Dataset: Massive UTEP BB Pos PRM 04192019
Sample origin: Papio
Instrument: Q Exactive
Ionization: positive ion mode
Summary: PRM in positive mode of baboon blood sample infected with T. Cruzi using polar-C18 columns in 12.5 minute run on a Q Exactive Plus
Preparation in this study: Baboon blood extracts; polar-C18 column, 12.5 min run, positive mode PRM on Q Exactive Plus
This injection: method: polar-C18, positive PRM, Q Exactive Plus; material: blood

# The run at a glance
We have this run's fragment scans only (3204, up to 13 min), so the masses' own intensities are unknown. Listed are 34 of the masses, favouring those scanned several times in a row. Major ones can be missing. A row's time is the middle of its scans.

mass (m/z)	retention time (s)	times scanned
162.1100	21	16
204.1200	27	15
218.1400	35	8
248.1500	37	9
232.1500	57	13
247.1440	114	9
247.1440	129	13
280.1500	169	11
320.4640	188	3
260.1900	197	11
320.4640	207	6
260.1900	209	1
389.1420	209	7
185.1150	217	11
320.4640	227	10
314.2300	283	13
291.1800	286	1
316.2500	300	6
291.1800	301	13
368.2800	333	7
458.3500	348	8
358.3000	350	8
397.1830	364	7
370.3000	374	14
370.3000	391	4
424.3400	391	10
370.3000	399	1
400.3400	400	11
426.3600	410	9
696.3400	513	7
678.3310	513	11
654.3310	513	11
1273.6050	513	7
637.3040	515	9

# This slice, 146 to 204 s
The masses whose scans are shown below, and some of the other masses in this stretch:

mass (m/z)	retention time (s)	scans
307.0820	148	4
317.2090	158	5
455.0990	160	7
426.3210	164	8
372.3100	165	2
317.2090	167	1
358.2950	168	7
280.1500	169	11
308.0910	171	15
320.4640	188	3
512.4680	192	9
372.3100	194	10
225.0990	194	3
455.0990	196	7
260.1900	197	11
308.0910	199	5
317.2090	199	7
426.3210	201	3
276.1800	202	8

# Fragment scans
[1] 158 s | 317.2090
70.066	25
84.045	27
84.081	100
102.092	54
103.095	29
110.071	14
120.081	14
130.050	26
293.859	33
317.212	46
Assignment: Fragments with one fitting formula: 84.081 C5H10N+, 84.045 C4H6NO+, 70.066 C4H8N+. Possible markers: 84.081 (lysine or pipecolate immonium), 84.045 (glutamate or glutamine fragment), 70.066 (proline immonium). Formula: undetermined. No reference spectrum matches.

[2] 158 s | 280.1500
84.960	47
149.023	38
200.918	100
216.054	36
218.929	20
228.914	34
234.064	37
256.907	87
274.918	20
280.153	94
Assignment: Reads as inorganic or metal-containing ion. This scan alone may not settle the call. Estimated probability 0.78.

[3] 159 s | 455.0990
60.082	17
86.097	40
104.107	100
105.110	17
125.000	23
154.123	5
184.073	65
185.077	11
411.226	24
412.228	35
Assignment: Fragments with one fitting formula: 104.107 C5H14NO+, 86.097 C5H12N+, 60.082 C3H10N+. Possible markers: 104.107 (choline). Formula: undetermined. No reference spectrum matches.

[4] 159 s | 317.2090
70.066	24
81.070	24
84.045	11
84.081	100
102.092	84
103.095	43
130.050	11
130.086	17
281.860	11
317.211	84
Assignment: Fragments with one fitting formula: 84.081 C5H10N+, 84.045 C4H6NO+, 81.070 C6H9+, 70.066 C4H8N+. Possible markers: 84.081 (lysine or pipecolate immonium), 70.066 (proline immonium). Formula: undetermined. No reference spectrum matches.

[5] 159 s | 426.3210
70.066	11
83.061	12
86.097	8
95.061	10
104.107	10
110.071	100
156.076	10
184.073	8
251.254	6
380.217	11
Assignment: Tentatively cholic acid, CC(CCC(=O)O)C1CCC2C3C(O)CC4CC(O)CCC4(C)C3CC(O)C12C (C24H40O5, [M+NH4]+). This scan alone may not settle the call. Estimated probability 0.61.
Possible structures for C24H40O5 [M+NH4]+ (probability): 0.61 cholic acid, CC(CCC(=O)O)C1CCC2C3C(O)CC4CC(O)CCC4(C)C3CC(O)C12C; 0.39 something else

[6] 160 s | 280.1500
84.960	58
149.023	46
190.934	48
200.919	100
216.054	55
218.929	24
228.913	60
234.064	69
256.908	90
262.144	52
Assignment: Reads as inorganic or metal-containing ion. This scan alone may not settle the call. Estimated probability 0.78.

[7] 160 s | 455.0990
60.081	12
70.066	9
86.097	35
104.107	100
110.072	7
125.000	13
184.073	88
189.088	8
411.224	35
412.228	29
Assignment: Fragments with one fitting formula: 104.107 C5H14NO+, 86.097 C5H12N+, 70.066 C4H8N+, 60.081 C3H10N+. Possible markers: 104.107 (choline). Formula: undetermined. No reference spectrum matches.

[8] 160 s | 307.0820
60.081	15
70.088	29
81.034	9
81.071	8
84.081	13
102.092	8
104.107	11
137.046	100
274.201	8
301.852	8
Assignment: Ion formula probably C16H11N4O3+. The call may need more than this one scan. Estimated probability 0.60.
Peaks: m/z 137.046 C5H5N4O+; m/z 81.034 C5H5O+

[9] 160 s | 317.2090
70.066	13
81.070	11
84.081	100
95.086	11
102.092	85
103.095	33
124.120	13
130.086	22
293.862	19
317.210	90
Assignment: Likely formula C15H28N2O5 ([M+H]+, ion C15H29N2O5+). Estimated probability 0.82. Likely class: Carboxylic acids and derivatives. This scan alone may not settle the call.
Peaks: m/z 317.210 C15H29N2O5+ (precursor); m/z 130.086 C6H12NO2+; m/z 102.092 C5H12NO+; m/z 95.086 C7H11+; m/z 84.081 C5H10N+; m/z 81.070 C6H9+; m/z 70.066 C4H8N+
Possible structures for C15H28N2O5 [M+H]+ (probability): 0.28 9-[[(5S)-5-amino-5-carboxypentyl]amino]-9-oxononanoic acid, NC(CCCCNC(=O)CCCCCCCC(=O)O)C(=O)O; 0.10 9-[[(1S)-5-amino-1-carboxypentyl]amino]-9-oxononanoic acid, NCCCCC(NC(=O)CCCCCCCC(=O)O)C(=O)O (in silico); 0.62 something else

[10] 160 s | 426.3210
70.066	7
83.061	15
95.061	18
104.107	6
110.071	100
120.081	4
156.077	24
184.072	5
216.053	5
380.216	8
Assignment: Tentatively cholic acid, CC(CCC(=O)O)C1CCC2C3C(O)CC4CC(O)CCC4(C)C3CC(O)C12C (C24H40O5, [M+NH4]+). This scan alone may not settle the call. Estimated probability 0.60.
Possible structures for C24H40O5 [M+NH4]+ (probability): 0.60 cholic acid, CC(CCC(=O)O)C1CCC2C3C(O)CC4CC(O)CCC4(C)C3CC(O)C12C; 0.40 something else

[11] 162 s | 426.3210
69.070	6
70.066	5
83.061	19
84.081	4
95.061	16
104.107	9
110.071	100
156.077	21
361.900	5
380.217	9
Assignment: Ion formula probably C24H44NO5+. This scan alone may not settle the call.

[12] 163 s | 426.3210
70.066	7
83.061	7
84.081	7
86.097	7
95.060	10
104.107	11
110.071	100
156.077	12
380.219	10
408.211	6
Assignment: Tentatively cholic acid, CC(CCC(=O)O)C1CCC2C3C(O)CC4CC(O)CCC4(C)C3CC(O)C12C (C24H40O5, [M+NH4]+). This scan alone may not settle the call. Estimated probability 0.61.
Possible structures for C24H40O5 [M+NH4]+ (probability): 0.61 cholic acid, CC(CCC(=O)O)C1CCC2C3C(O)CC4CC(O)CCC4(C)C3CC(O)C12C; 0.39 something else

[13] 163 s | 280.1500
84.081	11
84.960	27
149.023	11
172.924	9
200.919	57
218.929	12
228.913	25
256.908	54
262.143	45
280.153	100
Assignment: Reads as inorganic or metal-containing ion. This scan alone may not settle the call. Estimated probability 0.78.

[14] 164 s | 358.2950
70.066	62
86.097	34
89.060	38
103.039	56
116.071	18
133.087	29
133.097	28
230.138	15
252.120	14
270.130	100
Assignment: Ion formula probably C20H40NO4+. This scan alone may not settle the call. Estimated probability 0.78.
Peaks: m/z 230.138 C11H20NO4+; m/z 116.071 C5H10NO2+; m/z 103.039 C4H7O3+; m/z 86.097 C5H12N+; m/z 70.066 C4H8N+

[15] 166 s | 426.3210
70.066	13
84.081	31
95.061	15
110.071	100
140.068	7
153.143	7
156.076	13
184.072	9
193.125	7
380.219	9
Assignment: Fragments with one fitting formula: 95.061 C5H7N2+, 84.081 C5H10N+, 70.066 C4H8N+. Possible markers: 84.081 (lysine or pipecolate immonium). Formula: undetermined. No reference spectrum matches.

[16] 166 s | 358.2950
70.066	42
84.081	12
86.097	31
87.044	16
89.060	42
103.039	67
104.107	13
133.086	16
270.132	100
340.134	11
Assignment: Ion formula probably C20H40NO4+. This scan alone may not settle the call. Estimated probability 0.76.
Peaks: m/z 104.107 C5H14NO+; m/z 103.039 C4H7O3+; m/z 87.044 C4H7O2+; m/z 86.097 C5H12N+; m/z 84.081 C5H10N+; m/z 70.066 C4H8N+

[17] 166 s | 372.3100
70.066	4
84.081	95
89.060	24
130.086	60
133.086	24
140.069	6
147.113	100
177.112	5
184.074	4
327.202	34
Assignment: The ion is C21H42NO4+. Estimated probability 0.93. Likely class: Carboxylic acids and derivatives.
Peaks: m/z 130.086 C6H12NO2+; m/z 84.081 C5H10N+; m/z 70.066 C4H8N+

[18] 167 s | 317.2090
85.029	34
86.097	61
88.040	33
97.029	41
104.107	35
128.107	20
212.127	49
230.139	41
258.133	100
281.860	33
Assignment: Likely formula C15H28N2O5 ([M+H]+, ion C15H29N2O5+). Estimated probability 0.90. Likely class: Carboxylic acids and derivatives. This scan alone may not settle the call.
Peaks: m/z 258.133 C12H20NO5+ (loss of C3H9N); m/z 230.139 C11H20NO4+ (loss of C4H9NO); m/z 212.127 C11H18NO3+; m/z 128.107 C7H14NO+; m/z 104.107 C5H14NO+; m/z 97.029 C5H5O2+; m/z 88.040 C3H6NO2+; m/z 86.097 C5H12N+; m/z 85.029 C4H5O2+
Possible structures for C15H28N2O5 [M+H]+ (probability): 0.28 9-[[(5S)-5-amino-5-carboxypentyl]amino]-9-oxononanoic acid, NC(CCCCNC(=O)CCCCCCCC(=O)O)C(=O)O; 0.10 9-[[(1S)-5-amino-1-carboxypentyl]amino]-9-oxononanoic acid, NCCCCC(NC(=O)CCCCCCCC(=O)O)C(=O)O (in silico); 0.62 something else

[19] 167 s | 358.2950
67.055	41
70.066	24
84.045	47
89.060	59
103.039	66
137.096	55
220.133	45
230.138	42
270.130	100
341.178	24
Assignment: Ion formula probably C20H40NO4+. Estimated probability 0.65.
Peaks: m/z 230.138 C11H20NO4+; m/z 137.096 C9H13O+; m/z 103.039 C4H7O3+; m/z 84.045 C4H6NO+; m/z 70.066 C4H8N+; m/z 67.055 C5H7+

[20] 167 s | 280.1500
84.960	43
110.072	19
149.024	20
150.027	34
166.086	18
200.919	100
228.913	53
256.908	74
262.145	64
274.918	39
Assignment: Reads as inorganic or metal-containing ion. This scan alone may not settle the call. Estimated probability 0.78.

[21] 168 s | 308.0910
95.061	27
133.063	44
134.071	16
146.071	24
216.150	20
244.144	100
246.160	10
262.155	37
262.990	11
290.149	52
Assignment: Fragments with one fitting formula: 95.061 C5H7N2+. Formula: undetermined. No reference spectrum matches.

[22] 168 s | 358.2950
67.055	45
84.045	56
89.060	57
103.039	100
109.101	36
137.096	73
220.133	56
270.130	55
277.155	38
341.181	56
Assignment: Ion formula probably C20H40NO4+. Estimated probability 0.76.
Peaks: m/z 137.096 C9H13O+; m/z 109.101 C8H13+; m/z 103.039 C4H7O3+; m/z 84.045 C4H6NO+; m/z 67.055 C5H7+

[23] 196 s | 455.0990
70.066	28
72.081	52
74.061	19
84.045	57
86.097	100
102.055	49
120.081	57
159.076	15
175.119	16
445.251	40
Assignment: Fragments with one fitting formula: 120.081 C8H10N+, 102.055 C4H8NO2+, 86.097 C5H12N+, 84.045 C4H6NO+, 74.061 C3H8NO+, 72.081 C4H10N+, 70.066 C4H8N+. Possible markers: 120.081 (phenylalanine immonium), 86.097 (leucine or isoleucine immonium), 84.045 (glutamate or glutamine fragment). Formula: undetermined. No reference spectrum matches.

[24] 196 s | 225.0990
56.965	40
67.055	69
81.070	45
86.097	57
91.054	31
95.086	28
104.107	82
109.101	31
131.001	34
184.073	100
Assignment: Fragments with one fitting formula: 104.107 C5H14NO+, 95.086 C7H11+, 91.054 C7H7+, 86.097 C5H12N+, 81.070 C6H9+, 67.055 C5H7+. Possible markers: 104.107 (choline), 91.054 (benzyl or tropylium). Formula: undetermined. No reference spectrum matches.

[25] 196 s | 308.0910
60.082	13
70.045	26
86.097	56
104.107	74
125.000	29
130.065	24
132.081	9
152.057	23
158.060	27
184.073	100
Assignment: Fragments with one fitting formula: 132.081 C9H10N+, 104.107 C5H14NO+, 86.097 C5H12N+, 60.082 C3H10N+. Possible markers: 104.107 (choline). Ranked ion formulas (unconfirmed): C10H18N3O6S+, score 0.16. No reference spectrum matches.

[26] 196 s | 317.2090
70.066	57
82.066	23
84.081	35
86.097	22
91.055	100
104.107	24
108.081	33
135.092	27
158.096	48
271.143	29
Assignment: Fragments with one fitting formula: 108.081 C7H10N+, 104.107 C5H14NO+, 91.055 C7H7+, 86.097 C5H12N+, 84.081 C5H10N+, 82.066 C5H8N+, 70.066 C4H8N+. Possible markers: 104.107 (choline), 91.055 (benzyl or tropylium), 84.081 (lysine or pipecolate immonium). Formula: undetermined. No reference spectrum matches.

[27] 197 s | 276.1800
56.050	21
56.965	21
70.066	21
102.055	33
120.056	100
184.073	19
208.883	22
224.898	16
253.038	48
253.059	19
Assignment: Fragments with one fitting formula: 102.055 C4H8NO2+, 70.066 C4H8N+, 56.050 C3H6N+. Possible markers: 70.066 (proline immonium). Formula: undetermined. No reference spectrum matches.

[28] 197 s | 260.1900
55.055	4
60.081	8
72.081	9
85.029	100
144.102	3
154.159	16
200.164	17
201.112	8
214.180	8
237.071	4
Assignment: Fragments with one fitting formula: 154.159 C10H20N+, 72.081 C4H10N+, 60.081 C3H10N+. Formula: undetermined. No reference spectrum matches.

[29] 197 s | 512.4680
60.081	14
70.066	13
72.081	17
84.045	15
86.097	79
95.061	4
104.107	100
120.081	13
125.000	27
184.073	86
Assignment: Fragments with one fitting formula: 104.107 C5H14NO+, 86.097 C5H12N+, 84.045 C4H6NO+, 72.081 C4H10N+, 70.066 C4H8N+, 60.081 C3H10N+. Possible markers: 104.107 (choline), 84.045 (glutamate or glutamine fragment). Formula: undetermined. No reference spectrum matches.

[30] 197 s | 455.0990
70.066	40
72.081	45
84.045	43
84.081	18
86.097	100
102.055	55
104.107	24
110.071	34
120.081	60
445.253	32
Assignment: Fragments with one fitting formula: 120.081 C8H10N+, 104.107 C5H14NO+, 102.055 C4H8NO2+, 86.097 C5H12N+, 84.081 C5H10N+, 84.045 C4H6NO+, 72.081 C4H10N+, 70.066 C4H8N+. Possible markers: 120.081 (phenylalanine immonium), 104.107 (choline), 84.081 (lysine or pipecolate immonium). Formula: undetermined. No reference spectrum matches.

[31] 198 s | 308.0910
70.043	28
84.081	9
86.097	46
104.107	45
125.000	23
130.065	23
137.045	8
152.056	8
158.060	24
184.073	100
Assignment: Fragments with one fitting formula: 104.107 C5H14NO+, 86.097 C5H12N+, 84.081 C5H10N+. Possible markers: 104.107 (choline). Ranked ion formulas (unconfirmed): C10H18N3O6S+, score 0.10. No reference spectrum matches.

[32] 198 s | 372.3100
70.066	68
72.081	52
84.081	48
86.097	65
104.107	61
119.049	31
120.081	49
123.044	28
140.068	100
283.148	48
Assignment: Fragments with one fitting formula: 104.107 C5H14NO+, 86.097 C5H12N+, 84.081 C5H10N+, 72.081 C4H10N+, 70.066 C4H8N+. Possible markers: 104.107 (choline), 84.081 (lysine or pipecolate immonium), 70.066 (proline immonium). Formula: undetermined. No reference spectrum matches.

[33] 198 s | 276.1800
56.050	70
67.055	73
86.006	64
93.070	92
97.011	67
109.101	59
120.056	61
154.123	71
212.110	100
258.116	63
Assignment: The ion is C13H26NO5+. This scan alone may not settle the call.

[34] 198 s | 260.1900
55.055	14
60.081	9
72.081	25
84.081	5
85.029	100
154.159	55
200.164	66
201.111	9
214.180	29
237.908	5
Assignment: Fragments with one fitting formula: 154.159 C10H20N+, 84.081 C5H10N+, 72.081 C4H10N+, 60.081 C3H10N+, 55.055 C4H7+. Formula: undetermined. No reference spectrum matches.

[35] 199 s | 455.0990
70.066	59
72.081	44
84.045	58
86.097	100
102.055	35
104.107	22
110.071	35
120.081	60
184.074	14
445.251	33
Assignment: Fragments with one fitting formula: 104.107 C5H14NO+, 102.055 C4H8NO2+, 86.097 C5H12N+, 84.045 C4H6NO+, 72.081 C4H10N+, 70.066 C4H8N+. Possible markers: 104.107 (choline), 84.045 (glutamate or glutamine fragment), 70.066 (proline immonium). Formula: undetermined. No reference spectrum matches.

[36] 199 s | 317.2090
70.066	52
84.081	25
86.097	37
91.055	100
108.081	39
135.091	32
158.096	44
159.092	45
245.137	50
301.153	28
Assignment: Fragments with one fitting formula: 108.081 C7H10N+, 91.055 C7H7+, 86.097 C5H12N+, 84.081 C5H10N+, 70.066 C4H8N+. Possible markers: 91.055 (benzyl or tropylium), 86.097 (leucine or isoleucine immonium), 84.081 (lysine or pipecolate immonium). Formula: undetermined. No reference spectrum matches.

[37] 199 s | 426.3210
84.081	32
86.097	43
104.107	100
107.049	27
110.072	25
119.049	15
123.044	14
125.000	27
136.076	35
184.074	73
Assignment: Fragments with one fitting formula: 104.107 C5H14NO+, 86.097 C5H12N+, 84.081 C5H10N+. Possible markers: 104.107 (choline), 84.081 (lysine or pipecolate immonium). Formula: undetermined. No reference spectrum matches.

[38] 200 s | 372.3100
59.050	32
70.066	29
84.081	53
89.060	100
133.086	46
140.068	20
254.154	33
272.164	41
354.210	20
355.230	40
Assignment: Fragments with one fitting formula: 89.060 C4H9O2+, 84.081 C5H10N+, 70.066 C4H8N+, 59.050 C3H7O+. Possible markers: 89.060 (polyethylene glycol unit), 84.081 (lysine or pipecolate immonium), 70.066 (proline immonium). Formula: undetermined. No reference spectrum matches.

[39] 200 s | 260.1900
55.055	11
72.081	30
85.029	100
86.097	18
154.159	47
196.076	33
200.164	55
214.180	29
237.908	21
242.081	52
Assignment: Fragments with one fitting formula: 154.159 C10H20N+, 86.097 C5H12N+, 72.081 C4H10N+, 55.055 C4H7+. Possible markers: 86.097 (leucine or isoleucine immonium). Formula: undetermined. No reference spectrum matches.

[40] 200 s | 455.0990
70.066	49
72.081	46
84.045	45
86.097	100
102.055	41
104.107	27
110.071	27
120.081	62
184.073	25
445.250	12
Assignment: Fragments with one fitting formula: 120.081 C8H10N+, 104.107 C5H14NO+, 102.055 C4H8NO2+, 86.097 C5H12N+, 84.045 C4H6NO+, 72.081 C4H10N+, 70.066 C4H8N+. Possible markers: 120.081 (phenylalanine immonium), 104.107 (choline), 84.045 (glutamate or glutamine fragment). Formula: undetermined. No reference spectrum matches.

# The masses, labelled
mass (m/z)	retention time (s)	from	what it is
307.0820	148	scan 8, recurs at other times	tentatively C16H11N4O3+ (perhaps background, or a peak's tail)
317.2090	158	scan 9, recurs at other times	probably C15H28N2O5 [M+H]+ (perhaps background, or a peak's tail)
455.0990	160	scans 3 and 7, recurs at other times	unlabelled (perhaps background, or a peak's tail)
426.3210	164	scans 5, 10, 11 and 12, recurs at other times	tentatively cholic acid, C24H40O5 [M+NH4]+ (perhaps background, or a peak's tail)
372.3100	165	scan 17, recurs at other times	C21H42NO4+ (perhaps background, or a peak's tail)
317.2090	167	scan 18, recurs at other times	probably C15H28N2O5 [M+H]+ (perhaps background, or a peak's tail)
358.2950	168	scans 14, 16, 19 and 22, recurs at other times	tentatively C20H40NO4+ (perhaps background, or a peak's tail)
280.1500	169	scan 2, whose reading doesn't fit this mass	unlabelled
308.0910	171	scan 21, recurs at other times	unlabelled (perhaps background, or a peak's tail)
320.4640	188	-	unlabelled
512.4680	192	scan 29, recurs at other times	unlabelled (perhaps background, or a peak's tail)
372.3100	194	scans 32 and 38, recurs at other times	unlabelled (perhaps background, or a peak's tail)
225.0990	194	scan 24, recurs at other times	unlabelled (perhaps background, or a peak's tail)
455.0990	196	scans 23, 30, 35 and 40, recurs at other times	unlabelled (perhaps background, or a peak's tail)
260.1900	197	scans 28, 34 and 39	unlabelled
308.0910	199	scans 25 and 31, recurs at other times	unlabelled (perhaps background, or a peak's tail)
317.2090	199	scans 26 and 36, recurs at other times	unlabelled (perhaps background, or a peak's tail)
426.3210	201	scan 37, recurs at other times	unlabelled (perhaps background, or a peak's tail)
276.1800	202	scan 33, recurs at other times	probably C13H26NO5+ (perhaps background, or a peak's tail)